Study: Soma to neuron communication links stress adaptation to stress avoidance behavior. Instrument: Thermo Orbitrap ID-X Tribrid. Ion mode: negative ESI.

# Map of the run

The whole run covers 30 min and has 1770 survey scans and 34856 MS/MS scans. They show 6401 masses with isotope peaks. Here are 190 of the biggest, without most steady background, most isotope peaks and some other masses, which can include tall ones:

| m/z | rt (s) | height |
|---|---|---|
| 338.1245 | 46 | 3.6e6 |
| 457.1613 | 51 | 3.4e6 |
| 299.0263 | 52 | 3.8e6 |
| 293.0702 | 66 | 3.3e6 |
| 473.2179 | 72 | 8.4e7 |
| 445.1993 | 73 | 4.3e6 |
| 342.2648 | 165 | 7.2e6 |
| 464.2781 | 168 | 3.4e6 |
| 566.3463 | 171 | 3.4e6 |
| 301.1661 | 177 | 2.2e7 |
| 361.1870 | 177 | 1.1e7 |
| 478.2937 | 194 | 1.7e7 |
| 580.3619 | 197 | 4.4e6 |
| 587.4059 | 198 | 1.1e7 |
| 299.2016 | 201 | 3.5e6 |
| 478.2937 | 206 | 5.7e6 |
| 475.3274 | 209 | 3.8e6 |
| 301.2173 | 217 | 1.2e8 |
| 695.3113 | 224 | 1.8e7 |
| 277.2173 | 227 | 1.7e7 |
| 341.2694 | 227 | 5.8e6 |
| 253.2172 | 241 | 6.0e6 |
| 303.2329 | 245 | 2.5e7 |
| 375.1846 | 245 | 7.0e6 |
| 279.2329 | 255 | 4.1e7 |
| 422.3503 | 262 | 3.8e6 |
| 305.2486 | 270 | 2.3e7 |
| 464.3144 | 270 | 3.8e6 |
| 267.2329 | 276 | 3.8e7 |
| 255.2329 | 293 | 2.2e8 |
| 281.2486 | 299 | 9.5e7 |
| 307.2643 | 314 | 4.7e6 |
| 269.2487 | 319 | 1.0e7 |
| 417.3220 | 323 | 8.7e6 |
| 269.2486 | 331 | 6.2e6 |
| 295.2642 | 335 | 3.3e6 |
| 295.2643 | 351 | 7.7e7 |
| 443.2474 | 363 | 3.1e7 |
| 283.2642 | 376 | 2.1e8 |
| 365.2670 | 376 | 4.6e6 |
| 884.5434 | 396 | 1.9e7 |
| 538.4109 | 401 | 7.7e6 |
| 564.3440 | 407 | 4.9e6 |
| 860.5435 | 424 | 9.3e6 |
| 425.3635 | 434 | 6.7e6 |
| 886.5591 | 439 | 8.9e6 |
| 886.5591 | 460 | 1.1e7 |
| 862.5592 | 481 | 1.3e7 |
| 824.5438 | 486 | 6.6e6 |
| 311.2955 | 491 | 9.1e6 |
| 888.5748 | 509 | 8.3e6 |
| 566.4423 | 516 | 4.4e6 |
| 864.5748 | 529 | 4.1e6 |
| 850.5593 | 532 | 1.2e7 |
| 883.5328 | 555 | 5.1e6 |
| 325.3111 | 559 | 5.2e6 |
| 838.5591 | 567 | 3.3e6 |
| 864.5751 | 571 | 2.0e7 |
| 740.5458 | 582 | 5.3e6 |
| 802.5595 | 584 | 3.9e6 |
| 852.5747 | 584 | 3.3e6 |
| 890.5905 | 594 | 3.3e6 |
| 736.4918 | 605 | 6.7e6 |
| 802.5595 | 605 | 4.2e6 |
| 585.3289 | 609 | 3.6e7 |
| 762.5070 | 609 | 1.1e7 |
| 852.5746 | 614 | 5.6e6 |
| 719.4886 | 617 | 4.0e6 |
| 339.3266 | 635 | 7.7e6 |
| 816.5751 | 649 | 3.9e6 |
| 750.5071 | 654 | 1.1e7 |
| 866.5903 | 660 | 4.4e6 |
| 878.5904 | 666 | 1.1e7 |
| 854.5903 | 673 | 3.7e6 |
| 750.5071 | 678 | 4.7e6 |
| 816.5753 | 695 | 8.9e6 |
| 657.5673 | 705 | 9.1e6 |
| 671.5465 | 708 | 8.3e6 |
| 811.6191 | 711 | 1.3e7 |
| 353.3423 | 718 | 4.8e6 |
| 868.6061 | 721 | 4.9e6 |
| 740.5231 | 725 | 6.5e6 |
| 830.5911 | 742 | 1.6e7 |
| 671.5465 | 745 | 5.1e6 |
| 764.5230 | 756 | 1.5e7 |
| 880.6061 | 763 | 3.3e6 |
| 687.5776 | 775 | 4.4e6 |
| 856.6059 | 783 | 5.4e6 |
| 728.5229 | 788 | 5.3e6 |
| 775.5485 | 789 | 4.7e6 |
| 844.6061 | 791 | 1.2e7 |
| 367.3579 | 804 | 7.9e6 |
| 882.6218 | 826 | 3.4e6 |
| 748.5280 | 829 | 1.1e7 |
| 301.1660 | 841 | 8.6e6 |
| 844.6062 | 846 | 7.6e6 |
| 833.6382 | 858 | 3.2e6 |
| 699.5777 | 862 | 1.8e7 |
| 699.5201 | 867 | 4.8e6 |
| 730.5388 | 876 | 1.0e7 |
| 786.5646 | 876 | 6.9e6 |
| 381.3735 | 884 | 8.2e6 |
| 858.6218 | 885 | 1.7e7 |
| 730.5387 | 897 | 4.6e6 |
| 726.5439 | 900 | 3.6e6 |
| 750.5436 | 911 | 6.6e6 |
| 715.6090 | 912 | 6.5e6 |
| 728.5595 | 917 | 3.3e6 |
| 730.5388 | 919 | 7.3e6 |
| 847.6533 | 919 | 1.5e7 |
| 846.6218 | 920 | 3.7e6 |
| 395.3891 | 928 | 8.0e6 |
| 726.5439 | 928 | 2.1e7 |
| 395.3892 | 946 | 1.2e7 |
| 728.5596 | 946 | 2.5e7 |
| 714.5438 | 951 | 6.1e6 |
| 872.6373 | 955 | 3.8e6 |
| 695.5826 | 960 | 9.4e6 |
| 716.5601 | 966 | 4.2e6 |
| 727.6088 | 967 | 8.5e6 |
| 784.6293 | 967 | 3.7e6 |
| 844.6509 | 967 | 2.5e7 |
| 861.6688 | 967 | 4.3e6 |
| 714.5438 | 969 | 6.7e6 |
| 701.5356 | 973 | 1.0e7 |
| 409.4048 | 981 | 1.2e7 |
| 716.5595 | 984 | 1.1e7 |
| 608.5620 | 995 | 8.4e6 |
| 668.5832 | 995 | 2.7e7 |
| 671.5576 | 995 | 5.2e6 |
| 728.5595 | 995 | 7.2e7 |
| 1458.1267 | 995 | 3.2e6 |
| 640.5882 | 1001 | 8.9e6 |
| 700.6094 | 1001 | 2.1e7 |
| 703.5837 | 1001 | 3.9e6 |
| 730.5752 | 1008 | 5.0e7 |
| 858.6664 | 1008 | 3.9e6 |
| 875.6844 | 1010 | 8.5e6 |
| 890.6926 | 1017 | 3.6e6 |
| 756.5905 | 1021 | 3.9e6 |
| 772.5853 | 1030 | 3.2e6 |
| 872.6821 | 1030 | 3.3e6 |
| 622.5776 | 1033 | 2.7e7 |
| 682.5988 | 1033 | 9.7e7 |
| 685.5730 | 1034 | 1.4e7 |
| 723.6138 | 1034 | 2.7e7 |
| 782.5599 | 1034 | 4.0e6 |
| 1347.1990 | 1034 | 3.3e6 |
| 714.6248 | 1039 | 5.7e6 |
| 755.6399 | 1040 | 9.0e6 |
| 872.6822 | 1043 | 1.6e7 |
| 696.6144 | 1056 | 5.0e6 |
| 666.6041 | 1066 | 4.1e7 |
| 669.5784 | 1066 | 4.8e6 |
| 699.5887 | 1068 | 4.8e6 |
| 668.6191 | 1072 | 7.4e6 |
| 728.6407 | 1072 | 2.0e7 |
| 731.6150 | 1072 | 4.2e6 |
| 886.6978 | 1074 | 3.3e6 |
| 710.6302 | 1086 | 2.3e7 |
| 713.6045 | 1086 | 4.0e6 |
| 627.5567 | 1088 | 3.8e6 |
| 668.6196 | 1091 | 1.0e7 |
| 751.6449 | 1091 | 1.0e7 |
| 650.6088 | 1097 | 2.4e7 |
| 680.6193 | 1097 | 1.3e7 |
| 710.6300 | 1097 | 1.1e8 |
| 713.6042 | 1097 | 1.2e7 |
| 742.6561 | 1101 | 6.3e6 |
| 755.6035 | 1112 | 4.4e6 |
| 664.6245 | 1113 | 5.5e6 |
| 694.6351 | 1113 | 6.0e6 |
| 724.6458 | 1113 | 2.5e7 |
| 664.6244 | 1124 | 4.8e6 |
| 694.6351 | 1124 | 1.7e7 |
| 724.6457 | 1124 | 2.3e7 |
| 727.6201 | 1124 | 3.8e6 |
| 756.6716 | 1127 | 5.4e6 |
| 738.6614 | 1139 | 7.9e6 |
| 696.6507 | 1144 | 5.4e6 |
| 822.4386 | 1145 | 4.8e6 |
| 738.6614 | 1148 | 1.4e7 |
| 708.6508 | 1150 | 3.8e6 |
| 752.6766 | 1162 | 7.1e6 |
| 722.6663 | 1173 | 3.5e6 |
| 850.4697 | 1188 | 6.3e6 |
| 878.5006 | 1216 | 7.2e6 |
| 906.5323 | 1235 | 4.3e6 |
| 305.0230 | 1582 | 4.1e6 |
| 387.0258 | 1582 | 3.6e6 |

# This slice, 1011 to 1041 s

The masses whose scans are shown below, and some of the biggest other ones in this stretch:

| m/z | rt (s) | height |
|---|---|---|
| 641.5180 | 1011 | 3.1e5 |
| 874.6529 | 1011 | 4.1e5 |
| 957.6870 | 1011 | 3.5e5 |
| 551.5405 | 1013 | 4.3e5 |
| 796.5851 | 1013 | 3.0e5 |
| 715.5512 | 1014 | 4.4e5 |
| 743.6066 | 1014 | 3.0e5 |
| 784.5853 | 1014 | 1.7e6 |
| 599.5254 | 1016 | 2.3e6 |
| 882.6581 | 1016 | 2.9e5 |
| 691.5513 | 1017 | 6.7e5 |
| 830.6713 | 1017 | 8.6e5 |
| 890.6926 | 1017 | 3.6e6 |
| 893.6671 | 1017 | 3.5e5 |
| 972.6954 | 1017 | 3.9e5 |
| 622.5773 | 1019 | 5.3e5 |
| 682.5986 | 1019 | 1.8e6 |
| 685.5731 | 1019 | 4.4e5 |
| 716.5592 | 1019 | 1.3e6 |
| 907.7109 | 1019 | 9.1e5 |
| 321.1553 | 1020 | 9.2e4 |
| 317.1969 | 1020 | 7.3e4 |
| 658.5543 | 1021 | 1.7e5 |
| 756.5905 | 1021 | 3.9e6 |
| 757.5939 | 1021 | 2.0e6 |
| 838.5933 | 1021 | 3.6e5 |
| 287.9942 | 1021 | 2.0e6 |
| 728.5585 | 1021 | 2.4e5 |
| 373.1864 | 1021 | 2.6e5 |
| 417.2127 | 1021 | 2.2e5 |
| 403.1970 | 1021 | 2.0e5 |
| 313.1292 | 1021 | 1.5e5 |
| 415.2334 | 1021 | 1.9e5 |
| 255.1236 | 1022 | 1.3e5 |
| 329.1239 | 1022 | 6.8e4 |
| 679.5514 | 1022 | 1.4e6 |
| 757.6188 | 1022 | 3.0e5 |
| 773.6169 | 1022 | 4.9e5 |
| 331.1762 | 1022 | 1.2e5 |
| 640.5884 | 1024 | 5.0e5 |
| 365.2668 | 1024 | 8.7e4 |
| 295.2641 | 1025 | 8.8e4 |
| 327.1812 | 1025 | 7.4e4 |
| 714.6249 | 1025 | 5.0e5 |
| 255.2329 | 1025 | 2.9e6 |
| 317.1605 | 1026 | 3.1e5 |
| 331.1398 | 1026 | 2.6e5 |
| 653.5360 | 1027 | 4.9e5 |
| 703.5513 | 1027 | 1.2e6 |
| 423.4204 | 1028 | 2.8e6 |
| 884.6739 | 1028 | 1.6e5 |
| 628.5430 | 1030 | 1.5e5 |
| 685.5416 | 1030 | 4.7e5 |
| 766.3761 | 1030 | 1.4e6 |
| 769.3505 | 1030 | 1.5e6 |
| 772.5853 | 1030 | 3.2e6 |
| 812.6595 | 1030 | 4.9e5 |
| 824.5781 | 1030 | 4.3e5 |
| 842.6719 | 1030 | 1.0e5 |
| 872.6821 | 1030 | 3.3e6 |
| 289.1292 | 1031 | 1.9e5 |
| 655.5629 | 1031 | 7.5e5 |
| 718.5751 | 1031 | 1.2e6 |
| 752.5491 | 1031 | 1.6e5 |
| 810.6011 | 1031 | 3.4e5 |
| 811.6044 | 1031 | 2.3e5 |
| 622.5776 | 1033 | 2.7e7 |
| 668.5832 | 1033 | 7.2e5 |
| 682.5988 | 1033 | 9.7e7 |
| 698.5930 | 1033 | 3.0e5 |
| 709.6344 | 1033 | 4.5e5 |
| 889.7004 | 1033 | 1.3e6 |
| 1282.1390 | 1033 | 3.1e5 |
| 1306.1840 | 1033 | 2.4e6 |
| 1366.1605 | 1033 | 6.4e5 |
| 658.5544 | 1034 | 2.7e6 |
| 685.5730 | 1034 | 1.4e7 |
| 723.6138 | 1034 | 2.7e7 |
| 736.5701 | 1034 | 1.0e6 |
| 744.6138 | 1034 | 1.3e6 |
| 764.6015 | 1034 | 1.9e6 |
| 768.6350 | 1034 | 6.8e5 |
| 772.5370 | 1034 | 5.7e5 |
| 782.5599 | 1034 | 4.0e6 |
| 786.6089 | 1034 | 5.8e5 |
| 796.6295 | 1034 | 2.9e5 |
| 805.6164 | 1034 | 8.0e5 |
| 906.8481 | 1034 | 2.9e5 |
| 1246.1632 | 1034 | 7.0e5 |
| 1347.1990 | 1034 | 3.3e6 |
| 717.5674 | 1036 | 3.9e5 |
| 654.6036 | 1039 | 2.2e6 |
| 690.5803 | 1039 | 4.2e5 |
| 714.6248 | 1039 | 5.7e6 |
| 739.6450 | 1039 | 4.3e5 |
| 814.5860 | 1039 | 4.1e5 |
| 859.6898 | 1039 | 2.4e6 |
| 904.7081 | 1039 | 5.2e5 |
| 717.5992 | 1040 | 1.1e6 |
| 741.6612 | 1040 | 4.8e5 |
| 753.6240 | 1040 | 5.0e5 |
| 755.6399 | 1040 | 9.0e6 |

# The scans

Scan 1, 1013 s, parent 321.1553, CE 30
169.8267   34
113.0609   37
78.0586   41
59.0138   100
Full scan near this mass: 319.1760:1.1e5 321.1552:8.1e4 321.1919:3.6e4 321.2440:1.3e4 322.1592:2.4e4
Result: Best ion formula, uncertain: C14H25O8-. Confidence 0.90.
Annotated peaks:
  59.0138: C2H3O2-
  113.0609: C6H9O2-

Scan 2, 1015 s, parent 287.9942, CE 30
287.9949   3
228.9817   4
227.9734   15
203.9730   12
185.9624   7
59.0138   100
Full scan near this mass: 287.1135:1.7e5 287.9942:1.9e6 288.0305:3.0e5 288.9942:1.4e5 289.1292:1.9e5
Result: Losses from the precursor: C2H4O2 to 227.9734. Candidate ion formulas, none certain: C8H8N3O5P2-, score 0.64; C6H11NO8PS-, score 0.21. If right, neutral C8H9N3O5P2, [M-H]-. If C8H8N3O5P2-: peaks explained: 227.9734 C6H4N3O3P2-, 203.9730 C4H4N3O3P2-, 59.0138 C2H3O2-. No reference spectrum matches.

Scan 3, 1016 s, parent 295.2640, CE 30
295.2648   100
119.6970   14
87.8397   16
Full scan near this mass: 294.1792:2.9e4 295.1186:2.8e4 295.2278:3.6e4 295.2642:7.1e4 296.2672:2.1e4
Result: Best ion formula, uncertain: C19H35O2-. May be an in-source fragment. The spectrum may be mixed.

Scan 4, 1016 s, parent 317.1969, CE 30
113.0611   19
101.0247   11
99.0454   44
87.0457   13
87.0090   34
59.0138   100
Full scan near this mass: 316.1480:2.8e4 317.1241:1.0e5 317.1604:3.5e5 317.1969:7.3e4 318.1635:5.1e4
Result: Ion formula C16H29O6-; adduct and structure open. Confidence 0.98.
Annotated peaks:
  59.0138: C2H3O2-
  87.0090: C3H3O3-
  87.0457: C4H7O2-
  99.0454: C5H7O2-
  101.0247: C4H5O3-
  113.0611: C6H9O2-

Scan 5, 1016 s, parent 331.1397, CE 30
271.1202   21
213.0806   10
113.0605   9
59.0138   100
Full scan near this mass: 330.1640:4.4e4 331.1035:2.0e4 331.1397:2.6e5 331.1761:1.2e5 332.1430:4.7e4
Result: Ion formula C15H23O8-; adduct and structure open. Confidence 0.99.
Annotated peaks:
  59.0138: C2H3O2-
  113.0605: C6H9O2-

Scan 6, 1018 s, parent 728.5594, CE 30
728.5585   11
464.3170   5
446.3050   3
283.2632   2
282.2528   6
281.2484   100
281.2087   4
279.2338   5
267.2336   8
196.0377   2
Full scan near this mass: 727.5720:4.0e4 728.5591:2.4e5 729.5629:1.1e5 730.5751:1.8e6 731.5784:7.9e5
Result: Ion C41H79NO7P-, likely [M-H]- of C41H80NO7P; structure open. Confidence 0.97.
Annotated peaks:
  267.2336: C17H31O2-
  279.2338: C18H31O2-
  281.2484: C18H33O2-
  728.5585: C41H79NO7P- precursor

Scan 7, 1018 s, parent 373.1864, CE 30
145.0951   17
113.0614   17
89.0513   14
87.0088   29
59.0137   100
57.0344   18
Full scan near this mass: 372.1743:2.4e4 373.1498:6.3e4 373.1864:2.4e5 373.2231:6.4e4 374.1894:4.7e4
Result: Ion formula C18H29O8-; adduct and structure open. Confidence 0.98.
Annotated peaks:
  57.0344: C3H5O-
  59.0137: C2H3O2-
  87.0088: C3H3O3-
  113.0614: C6H9O2-

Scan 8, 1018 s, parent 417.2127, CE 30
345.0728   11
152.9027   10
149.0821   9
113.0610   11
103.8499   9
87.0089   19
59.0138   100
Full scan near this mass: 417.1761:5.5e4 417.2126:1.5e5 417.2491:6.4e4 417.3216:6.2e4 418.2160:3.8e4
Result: Ion formula C20H33O9-; adduct and structure open. Confidence 0.97.
Annotated peaks:
  59.0138: C2H3O2-
  87.0089: C3H3O3-
  113.0610: C6H9O2-
  149.0821: C6H13O4-

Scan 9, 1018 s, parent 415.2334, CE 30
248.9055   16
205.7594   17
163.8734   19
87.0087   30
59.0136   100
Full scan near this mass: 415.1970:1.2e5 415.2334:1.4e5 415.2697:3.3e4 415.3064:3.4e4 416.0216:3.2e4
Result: Ion formula C21H35O8-; adduct and structure open. Confidence 0.97.
Annotated peaks:
  59.0136: C2H3O2-
  87.0087: C3H3O3-

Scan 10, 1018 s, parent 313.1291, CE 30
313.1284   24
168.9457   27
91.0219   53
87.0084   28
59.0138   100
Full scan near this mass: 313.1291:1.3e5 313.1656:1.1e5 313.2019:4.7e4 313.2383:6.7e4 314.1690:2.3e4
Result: Ion formula C15H21O7-; adduct and structure open. This ion alone may not settle the call. Confidence 0.93.
Annotated peaks:
  59.0138: C2H3O2-
  87.0084: C3H3O3-
  313.1284: C15H21O7- precursor

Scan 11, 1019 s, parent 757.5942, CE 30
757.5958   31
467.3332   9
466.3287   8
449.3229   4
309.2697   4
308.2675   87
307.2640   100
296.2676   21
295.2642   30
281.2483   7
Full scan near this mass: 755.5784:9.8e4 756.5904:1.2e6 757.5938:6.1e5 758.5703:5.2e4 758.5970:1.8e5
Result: Lipid PE O-38:2 (C43H84NO7P, [M-H]-); chains and positions are not fixed. The selected precursor is its M+1 isotope peak. Confidence 0.91.

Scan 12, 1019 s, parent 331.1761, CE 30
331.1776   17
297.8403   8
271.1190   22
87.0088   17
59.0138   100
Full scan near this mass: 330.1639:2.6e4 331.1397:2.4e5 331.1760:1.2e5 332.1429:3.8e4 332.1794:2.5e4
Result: Ion formula C16H27O7-; adduct and structure open. Confidence 0.98.
Annotated peaks:
  59.0138: C2H3O2-
  87.0088: C3H3O3-
  271.1190: C13H19O6- (C3H8O lost)
  331.1776: C16H27O7- precursor

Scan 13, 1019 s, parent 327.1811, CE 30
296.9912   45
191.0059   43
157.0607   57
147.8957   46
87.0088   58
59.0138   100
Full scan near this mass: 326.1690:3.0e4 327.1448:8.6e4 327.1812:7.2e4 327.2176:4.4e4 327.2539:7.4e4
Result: Best ion formula, uncertain: C17H27O6-. The spectrum may be mixed.

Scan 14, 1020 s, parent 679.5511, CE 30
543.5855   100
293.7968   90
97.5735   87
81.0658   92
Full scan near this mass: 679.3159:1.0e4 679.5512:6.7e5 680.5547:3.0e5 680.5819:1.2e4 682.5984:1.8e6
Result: Best ion formula, uncertain: C41H75O7-. Some main peaks are unassigned, so the spectrum may be mixed.

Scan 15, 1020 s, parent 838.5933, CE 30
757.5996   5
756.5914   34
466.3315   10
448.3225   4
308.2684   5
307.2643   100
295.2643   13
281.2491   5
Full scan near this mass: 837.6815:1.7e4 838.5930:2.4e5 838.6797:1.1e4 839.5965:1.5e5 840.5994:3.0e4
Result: Tentatively the lipid PC O-38:5 (C46H84NO7P, [M+HCOO]-). Confidence 0.58.
Annotated peaks:
  281.2491: C18H33O2-
  295.2643: C19H35O2-
  307.2643: C20H35O2-
  466.3315: C23H49NO6P-
  756.5914: C43H83NO7P- (C4H2O2 lost)

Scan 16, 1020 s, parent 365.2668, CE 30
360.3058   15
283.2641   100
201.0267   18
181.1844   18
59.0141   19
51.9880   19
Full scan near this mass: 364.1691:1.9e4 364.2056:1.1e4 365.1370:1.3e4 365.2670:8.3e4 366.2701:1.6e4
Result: Candidate ion formulas, none certain: C20H36F3O2-, score 0.09. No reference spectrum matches.

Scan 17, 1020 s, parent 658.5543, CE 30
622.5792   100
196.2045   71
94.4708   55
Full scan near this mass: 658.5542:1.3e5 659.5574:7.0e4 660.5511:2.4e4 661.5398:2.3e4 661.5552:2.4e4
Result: Ion formula C39H77ClNO4-; adduct and structure open. This ion alone may not settle the call. Some main peaks are unassigned, so the spectrum may be mixed.

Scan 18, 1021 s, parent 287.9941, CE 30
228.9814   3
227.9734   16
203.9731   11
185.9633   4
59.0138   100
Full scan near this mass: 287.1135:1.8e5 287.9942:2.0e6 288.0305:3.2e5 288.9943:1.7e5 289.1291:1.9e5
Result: Losses from the precursor: C2H4O2 to 227.9734. Candidate ion formulas, none certain: C8H8N3O5P2-, score 0.70; C6H11NO8PS-, score 0.17. If right, neutral C8H9N3O5P2, [M-H]-. If C8H8N3O5P2-: fragments: 227.9734 C6H4N3O3P2-, 203.9731 C4H4N3O3P2-, 59.0138 C2H3O2-. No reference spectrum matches.

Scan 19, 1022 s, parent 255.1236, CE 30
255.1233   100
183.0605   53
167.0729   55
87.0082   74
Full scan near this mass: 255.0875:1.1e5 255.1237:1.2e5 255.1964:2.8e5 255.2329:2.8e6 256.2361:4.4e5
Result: Best ion formula, uncertain: C13H19O5-. The spectrum may be mixed.

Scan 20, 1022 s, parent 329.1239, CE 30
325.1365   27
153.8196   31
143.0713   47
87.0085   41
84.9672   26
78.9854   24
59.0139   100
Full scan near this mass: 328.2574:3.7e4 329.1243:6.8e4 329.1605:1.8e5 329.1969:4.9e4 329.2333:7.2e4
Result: Best ion formula, uncertain: C15H21O8-. This scan alone may not settle the call. Confidence 0.77. The spectrum may be mixed.
Annotated peaks:
  59.0139: C2H3O2-
  87.0085: C3H3O3-
  143.0713: C7H11O3-

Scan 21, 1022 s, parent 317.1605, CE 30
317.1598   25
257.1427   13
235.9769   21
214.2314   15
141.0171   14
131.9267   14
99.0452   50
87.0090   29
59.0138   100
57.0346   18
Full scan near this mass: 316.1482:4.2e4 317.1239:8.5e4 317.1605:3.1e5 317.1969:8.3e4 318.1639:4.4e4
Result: Best ion formula, uncertain: C15H25O7-. Confidence 0.84.
Annotated peaks:
  57.0346: C3H5O-
  59.0138: C2H3O2-
  87.0090: C3H3O3-
  99.0452: C5H7O2-
  317.1598: C15H25O7- precursor

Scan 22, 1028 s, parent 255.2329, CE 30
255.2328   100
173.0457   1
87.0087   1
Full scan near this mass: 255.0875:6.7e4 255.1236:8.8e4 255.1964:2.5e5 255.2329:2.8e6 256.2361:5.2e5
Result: Best ion formula, uncertain: C16H31O2-. This scan alone may not settle the call.

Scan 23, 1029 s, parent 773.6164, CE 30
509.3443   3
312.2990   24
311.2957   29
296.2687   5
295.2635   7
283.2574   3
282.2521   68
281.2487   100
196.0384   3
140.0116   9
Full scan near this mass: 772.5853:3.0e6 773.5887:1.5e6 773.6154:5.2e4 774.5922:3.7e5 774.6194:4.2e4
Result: Ion C43H86N2O7P-, likely [M-H]- of C43H87N2O7P; structure open. Confidence 0.85. Class: Organic phosphoric acids and derivatives. This scan alone may not settle the call. The spectrum may be mixed.
Annotated peaks:
  140.0116: C2H7NO4P-
  281.2487: C18H33O2-
  295.2635: C19H35O2-
  311.2957: C20H39O2-

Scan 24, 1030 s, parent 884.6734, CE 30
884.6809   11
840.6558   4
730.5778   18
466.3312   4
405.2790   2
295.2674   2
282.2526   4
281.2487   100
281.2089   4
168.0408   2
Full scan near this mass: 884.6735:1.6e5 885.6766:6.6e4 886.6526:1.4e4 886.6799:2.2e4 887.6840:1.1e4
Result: Best ion formula, uncertain: C50H95NO9P-. Confidence 0.59.
Annotated peaks:
  281.2487: C18H33O2-
  730.5778: C41H81NO7P-
  884.6809: C50H95NO9P- precursor
Possible structures for C50H96NO9P [M-H]- (probability):
  CCCCCCCCCCCC=CCCCCC(=O)OCC(COP(=O)(O)OCCNC(=O)CCCCCCC)OC(=O)CCCCCCCCCCCCCCCCCC: 10%
  CCCCCCCCCCCC=CCCCCC(=O)OCC(COP(=O)(O)OCCNC(=O)CCCCCCCCC)OC(=O)CCCCCCCCCCCCCCCC: 8%
  CCCCCCCCCCCC=CCCCCC(=O)OCC(COP(=O)(O)OCCNC(=O)CCCCC)OC(=O)CCCCCCCCCCCCCCCCCCCC: 5%
  CCCCCCCCC=CCCCCCCCC(=O)OC(COC(=O)CCCCCCCCCCCCCCCCCC)COP(=O)(O)OCCNC(=O)CCCCCCC: 4%
  other: 73%

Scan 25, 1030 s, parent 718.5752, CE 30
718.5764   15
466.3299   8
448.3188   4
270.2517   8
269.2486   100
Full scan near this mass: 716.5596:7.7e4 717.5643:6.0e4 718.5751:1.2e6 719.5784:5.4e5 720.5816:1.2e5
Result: Probably PE O-35:0, C40H82NO7P, as [M-H]-. Confidence 0.71.
Annotated peaks:
  269.2486: C17H33O2-
  466.3299: C23H49NO6P-
  718.5764: C40H81NO7P- precursor

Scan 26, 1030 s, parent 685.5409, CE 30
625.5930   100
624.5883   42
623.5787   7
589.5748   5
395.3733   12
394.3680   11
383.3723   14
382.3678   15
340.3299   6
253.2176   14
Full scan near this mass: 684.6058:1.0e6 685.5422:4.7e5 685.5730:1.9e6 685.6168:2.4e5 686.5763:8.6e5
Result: Likely inorganic or metal-containing ion. This scan alone may not settle the call. Confidence 0.78. The spectrum may be mixed.

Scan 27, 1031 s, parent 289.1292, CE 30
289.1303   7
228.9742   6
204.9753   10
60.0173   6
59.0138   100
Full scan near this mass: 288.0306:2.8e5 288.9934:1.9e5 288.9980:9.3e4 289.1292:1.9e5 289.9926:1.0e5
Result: Best ion formula, uncertain: C13H21O7-. This scan alone may not settle the call. Confidence 0.87. The spectrum may be mixed.
Annotated peaks:
  59.0138: C2H3O2-
  289.1303: C13H21O7- precursor

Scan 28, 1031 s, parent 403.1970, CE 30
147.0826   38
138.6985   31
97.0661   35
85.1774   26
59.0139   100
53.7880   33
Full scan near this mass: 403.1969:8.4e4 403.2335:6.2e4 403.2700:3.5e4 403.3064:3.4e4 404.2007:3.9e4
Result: Best ion formula, uncertain: C19H31O9-. This scan alone may not settle the call. Confidence 0.88. The spectrum may be mixed.
Annotated peaks:
  59.0139: C2H3O2-
  97.0661: C6H9O-

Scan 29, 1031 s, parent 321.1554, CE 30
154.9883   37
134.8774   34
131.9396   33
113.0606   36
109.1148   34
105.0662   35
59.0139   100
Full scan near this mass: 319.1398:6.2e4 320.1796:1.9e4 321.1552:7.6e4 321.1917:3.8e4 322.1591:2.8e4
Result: Best ion formula, uncertain: C14H25O8-. This scan alone may not settle the call. Some main peaks are unassigned, so the spectrum may be mixed.

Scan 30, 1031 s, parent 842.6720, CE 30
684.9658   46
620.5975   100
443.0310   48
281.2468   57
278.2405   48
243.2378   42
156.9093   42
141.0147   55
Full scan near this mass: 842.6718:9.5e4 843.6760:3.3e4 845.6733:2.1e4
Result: Tentatively the lipid HexCer 40:1;O2 (C46H89NO8, [M+CH3COO]-). Some main peaks are unassigned, so the spectrum may be mixed.

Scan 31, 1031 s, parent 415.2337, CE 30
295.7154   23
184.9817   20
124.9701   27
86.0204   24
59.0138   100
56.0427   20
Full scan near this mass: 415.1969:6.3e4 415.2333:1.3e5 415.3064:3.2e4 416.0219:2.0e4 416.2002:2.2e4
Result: Best ion formula, uncertain: C21H35O8-. This scan alone may not settle the call.

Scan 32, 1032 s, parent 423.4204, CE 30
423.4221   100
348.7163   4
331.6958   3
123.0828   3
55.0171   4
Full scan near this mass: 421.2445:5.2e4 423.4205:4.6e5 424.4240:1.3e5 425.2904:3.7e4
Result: Best ion formula, uncertain: C28H55O2-.

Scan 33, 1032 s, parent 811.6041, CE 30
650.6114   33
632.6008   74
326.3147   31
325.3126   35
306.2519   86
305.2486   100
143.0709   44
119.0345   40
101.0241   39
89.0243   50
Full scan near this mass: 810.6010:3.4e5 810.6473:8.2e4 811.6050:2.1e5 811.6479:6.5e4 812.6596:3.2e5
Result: Ion formula C46H85NO8P-; adduct and structure open. Confidence 0.98. Class: Glycerophospholipids. The selected precursor is its M+1 isotope peak.

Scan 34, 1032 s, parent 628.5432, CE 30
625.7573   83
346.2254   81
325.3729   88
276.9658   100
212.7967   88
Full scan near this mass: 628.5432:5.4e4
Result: Likely inorganic or metal-containing ion. Confidence 0.65.

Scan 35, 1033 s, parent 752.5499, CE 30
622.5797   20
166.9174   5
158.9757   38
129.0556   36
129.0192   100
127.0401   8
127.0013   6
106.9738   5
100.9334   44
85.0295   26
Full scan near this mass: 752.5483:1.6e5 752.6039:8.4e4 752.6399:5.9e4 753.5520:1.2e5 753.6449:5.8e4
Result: No formula scored well. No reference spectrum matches.

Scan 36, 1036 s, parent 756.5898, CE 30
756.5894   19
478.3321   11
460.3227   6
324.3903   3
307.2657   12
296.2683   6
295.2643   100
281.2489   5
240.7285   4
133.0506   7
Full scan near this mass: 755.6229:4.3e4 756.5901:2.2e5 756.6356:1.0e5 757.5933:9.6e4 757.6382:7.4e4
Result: Ion C43H83NO7P-, likely [M-H]- of C43H84NO7P; structure open. Confidence 0.96.
Annotated peaks:
  133.0506: C5H9O4-
  281.2489: C18H33O2-
  295.2643: C19H35O2-
  756.5894: C43H83NO7P- precursor

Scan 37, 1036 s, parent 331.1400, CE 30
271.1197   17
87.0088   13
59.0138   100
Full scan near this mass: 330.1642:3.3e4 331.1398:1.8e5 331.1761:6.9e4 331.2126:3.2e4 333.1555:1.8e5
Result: Ion formula C15H23O8-; adduct and structure open. Confidence 0.99.
Annotated peaks:
  59.0138: C2H3O2-
  87.0088: C3H3O3-
  271.1197: C13H19O6- (C2H4O2 lost)

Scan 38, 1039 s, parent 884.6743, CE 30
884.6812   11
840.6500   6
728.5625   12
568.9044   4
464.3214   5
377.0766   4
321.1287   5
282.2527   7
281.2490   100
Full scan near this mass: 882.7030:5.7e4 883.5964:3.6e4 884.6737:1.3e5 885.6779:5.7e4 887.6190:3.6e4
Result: Best ion formula, uncertain: C50H95NO9P-. Confidence 0.55.
Annotated peaks:
  281.2490: C18H33O2-
  840.6500: C48H91NO8P- (C2H4O lost)
  884.6812: C50H95NO9P- precursor

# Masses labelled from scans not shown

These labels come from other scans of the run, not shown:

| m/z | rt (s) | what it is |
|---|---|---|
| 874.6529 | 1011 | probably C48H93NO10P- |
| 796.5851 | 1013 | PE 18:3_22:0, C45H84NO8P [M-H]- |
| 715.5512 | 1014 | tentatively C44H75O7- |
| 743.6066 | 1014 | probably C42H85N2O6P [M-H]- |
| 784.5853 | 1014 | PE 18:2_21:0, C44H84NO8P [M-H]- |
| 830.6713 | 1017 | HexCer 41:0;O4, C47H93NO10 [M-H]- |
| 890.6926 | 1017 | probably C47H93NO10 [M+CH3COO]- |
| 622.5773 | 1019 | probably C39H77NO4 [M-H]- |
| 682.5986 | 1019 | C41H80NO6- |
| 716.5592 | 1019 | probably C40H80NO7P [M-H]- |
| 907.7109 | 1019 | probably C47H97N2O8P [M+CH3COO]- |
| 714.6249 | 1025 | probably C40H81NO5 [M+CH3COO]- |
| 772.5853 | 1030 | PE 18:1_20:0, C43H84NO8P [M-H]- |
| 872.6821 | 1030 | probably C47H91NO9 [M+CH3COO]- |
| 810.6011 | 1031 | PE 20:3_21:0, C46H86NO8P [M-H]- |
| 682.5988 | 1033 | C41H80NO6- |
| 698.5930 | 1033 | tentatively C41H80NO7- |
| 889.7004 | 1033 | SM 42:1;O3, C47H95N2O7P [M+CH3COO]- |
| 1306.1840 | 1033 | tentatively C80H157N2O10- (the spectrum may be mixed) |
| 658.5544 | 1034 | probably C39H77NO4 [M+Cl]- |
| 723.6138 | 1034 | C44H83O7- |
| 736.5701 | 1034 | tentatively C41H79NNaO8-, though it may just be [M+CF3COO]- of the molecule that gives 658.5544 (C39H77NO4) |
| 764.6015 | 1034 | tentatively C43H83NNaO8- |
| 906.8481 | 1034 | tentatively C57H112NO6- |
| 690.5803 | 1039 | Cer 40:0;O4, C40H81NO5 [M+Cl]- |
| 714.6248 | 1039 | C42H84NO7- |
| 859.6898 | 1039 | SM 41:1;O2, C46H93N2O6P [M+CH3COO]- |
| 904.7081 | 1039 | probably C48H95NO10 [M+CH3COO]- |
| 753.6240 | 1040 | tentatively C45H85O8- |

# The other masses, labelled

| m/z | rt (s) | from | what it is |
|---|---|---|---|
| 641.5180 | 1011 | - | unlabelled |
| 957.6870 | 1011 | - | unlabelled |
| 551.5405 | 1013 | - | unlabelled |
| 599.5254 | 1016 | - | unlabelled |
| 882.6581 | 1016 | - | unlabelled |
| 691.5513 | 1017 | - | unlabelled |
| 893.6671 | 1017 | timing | probably [M+NO3]- of the molecule that gives 830.6713 (HexCer 41:0;O4) |
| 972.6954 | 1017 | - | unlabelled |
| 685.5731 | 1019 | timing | probably [M+NO3]- of the molecule that gives 622.5773 (C39H77NO4) |
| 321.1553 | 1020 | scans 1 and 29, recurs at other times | tentatively C14H25O8- (perhaps background, or a peak's tail) |
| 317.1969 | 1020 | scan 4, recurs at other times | C16H29O6- (perhaps background, or a peak's tail) |
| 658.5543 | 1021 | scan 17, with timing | probably [M+Cl]- of the molecule that gives 622.5773 (C39H77NO4) |
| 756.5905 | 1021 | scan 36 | probably C43H84NO7P [M-H]- |
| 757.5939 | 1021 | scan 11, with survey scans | probably an isotope peak of 756.5905 |
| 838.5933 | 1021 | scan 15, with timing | tentatively PC O-38:5, C46H84NO7P [M+HCOO]-, though it may just be [M-H+CH3COONa]- of the molecule that gives 756.5905 (C43H84NO7P) |
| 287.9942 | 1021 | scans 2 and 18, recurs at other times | unlabelled (perhaps background, or a peak's tail) |
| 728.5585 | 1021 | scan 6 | probably C41H80NO7P [M-H]- |
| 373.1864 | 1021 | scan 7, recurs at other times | C18H29O8- (perhaps background, or a peak's tail) |
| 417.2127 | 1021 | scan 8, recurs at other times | C20H33O9- (perhaps background, or a peak's tail) |
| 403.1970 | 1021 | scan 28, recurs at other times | tentatively C19H31O9- (the spectrum may be mixed) (perhaps background, or a peak's tail) |
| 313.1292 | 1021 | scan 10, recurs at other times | probably C15H21O7- (perhaps background, or a peak's tail) |
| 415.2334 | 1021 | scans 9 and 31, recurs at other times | C21H35O8- (perhaps background, or a peak's tail) |
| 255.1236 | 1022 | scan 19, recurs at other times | tentatively C13H19O5- (the spectrum may be mixed) (perhaps background, or a peak's tail) |
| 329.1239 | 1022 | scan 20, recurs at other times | tentatively C15H21O8- (the spectrum may be mixed) (perhaps background, or a peak's tail) |
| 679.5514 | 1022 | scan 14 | tentatively C41H75O7- (the spectrum may be mixed) |
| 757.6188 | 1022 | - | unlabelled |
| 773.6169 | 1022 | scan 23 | probably C43H87N2O7P [M-H]- (the spectrum may be mixed) |
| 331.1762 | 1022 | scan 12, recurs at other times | C16H27O7- (perhaps background, or a peak's tail) |
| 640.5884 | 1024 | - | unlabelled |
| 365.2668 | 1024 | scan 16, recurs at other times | unlabelled (perhaps background, or a peak's tail) |
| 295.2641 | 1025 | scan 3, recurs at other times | tentatively C19H35O2- (the spectrum may be mixed) (perhaps background, or a peak's tail) |
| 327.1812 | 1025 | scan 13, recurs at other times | tentatively C17H27O6- (the spectrum may be mixed) (perhaps background, or a peak's tail) |
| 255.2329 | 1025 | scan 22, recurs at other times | tentatively C16H31O2- (perhaps background, or a peak's tail) |
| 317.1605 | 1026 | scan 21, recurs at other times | tentatively C15H25O7- (perhaps background, or a peak's tail) |
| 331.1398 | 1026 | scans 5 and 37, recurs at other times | C15H23O8- (perhaps background, or a peak's tail) |
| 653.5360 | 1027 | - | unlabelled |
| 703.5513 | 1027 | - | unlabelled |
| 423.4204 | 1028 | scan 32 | tentatively C28H55O2- |
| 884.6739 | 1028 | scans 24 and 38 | tentatively C50H95NO9P- |
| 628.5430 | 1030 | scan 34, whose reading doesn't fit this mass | unlabelled |
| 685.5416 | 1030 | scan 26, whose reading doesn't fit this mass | unlabelled |
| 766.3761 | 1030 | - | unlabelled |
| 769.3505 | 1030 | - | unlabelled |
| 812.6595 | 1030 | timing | probably [M-H]- of the molecule that gives 872.6821 (C47H91NO9) |
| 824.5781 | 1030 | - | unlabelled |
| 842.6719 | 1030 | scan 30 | tentatively HexCer 40:1;O2, C46H89NO8 [M+CH3COO]- (the spectrum may be mixed) |
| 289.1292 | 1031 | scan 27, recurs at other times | tentatively C13H21O7- (the spectrum may be mixed) (perhaps background, or a peak's tail) |
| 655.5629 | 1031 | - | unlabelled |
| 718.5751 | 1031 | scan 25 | likely PE O-35:0, C40H82NO7P [M-H]- |
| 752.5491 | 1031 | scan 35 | unlabelled |
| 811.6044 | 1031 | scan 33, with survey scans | probably an isotope peak of 810.6011 |
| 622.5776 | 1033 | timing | probably [M-H]- of the molecule that gives 658.5544 (C39H77NO4) |
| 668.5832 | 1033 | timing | probably [M+HCOO]- of the molecule that gives 658.5544 (C39H77NO4) |
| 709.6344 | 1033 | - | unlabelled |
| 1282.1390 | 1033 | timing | probably [M+Cl]- of the molecule that gives 1306.1840 (tentatively C78H154N2O8) |
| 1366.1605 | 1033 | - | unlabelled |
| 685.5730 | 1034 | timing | probably [M+NO3]- of the molecule that gives 658.5544 (C39H77NO4) |
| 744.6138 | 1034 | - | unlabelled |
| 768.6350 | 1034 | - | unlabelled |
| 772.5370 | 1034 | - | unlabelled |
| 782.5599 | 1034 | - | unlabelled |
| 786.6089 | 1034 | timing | probably [M+NO3]- of the molecule that gives 723.6138 (C44H84O7) |
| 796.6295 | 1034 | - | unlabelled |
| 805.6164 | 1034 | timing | probably [M-H+CH3COONa]- of the molecule that gives 723.6138 (C44H84O7) |
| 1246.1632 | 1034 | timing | probably [2M-H]- of the molecule that gives 658.5544 (C39H77NO4) |
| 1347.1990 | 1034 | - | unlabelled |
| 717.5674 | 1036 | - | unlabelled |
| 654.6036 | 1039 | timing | probably [M-H]- of the molecule that gives 690.5803 (Cer 40:0;O4) |
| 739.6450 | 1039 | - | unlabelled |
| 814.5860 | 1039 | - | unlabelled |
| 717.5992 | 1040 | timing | probably [M+NO3]- of the molecule that gives 690.5803 (Cer 40:0;O4) |
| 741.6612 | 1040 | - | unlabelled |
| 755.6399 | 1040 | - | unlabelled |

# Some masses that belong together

- At 1017 s, 2 masses probably come from one molecule, HexCer 41:0;O4 (C47H93NO10): 830.6713 [M-H]- and 893.6671 [M+NO3]-.
- At 1019 s, 3 masses probably come from one molecule, C39H77NO4: 622.5773 [M-H]-, 658.5543 [M+Cl]- and 685.5731 [M+NO3]-.
- At 1030 s, 2 masses probably come from one molecule, C47H91NO9: 872.6821 [M+CH3COO]- and 812.6595 [M-H]-.
- At 1033 s, 2 masses probably come from one molecule, C78H154N2O8: 1306.1840 [M+CH3COO]- and 1282.1390 [M+Cl]-.
- At 1034 s, 5 masses probably come from one molecule, C39H77NO4: 658.5544 [M+Cl]-, 622.5776 [M-H]-, 668.5832 [M+HCOO]-, 685.5730 [M+NO3]- and 1246.1632 [2M-H]-.
- At 1034 s, 3 masses probably come from one molecule, C44H84O7: 723.6138 [M-H]-, 786.6089 [M+NO3]- and 805.6164 [M-H+CH3COONa]-.
- At 1039 s, 3 masses probably come from one molecule, Cer 40:0;O4 (C40H81NO5): 690.5803 [M+Cl]-, 654.6036 [M-H]- and 717.5992 [M+NO3]-.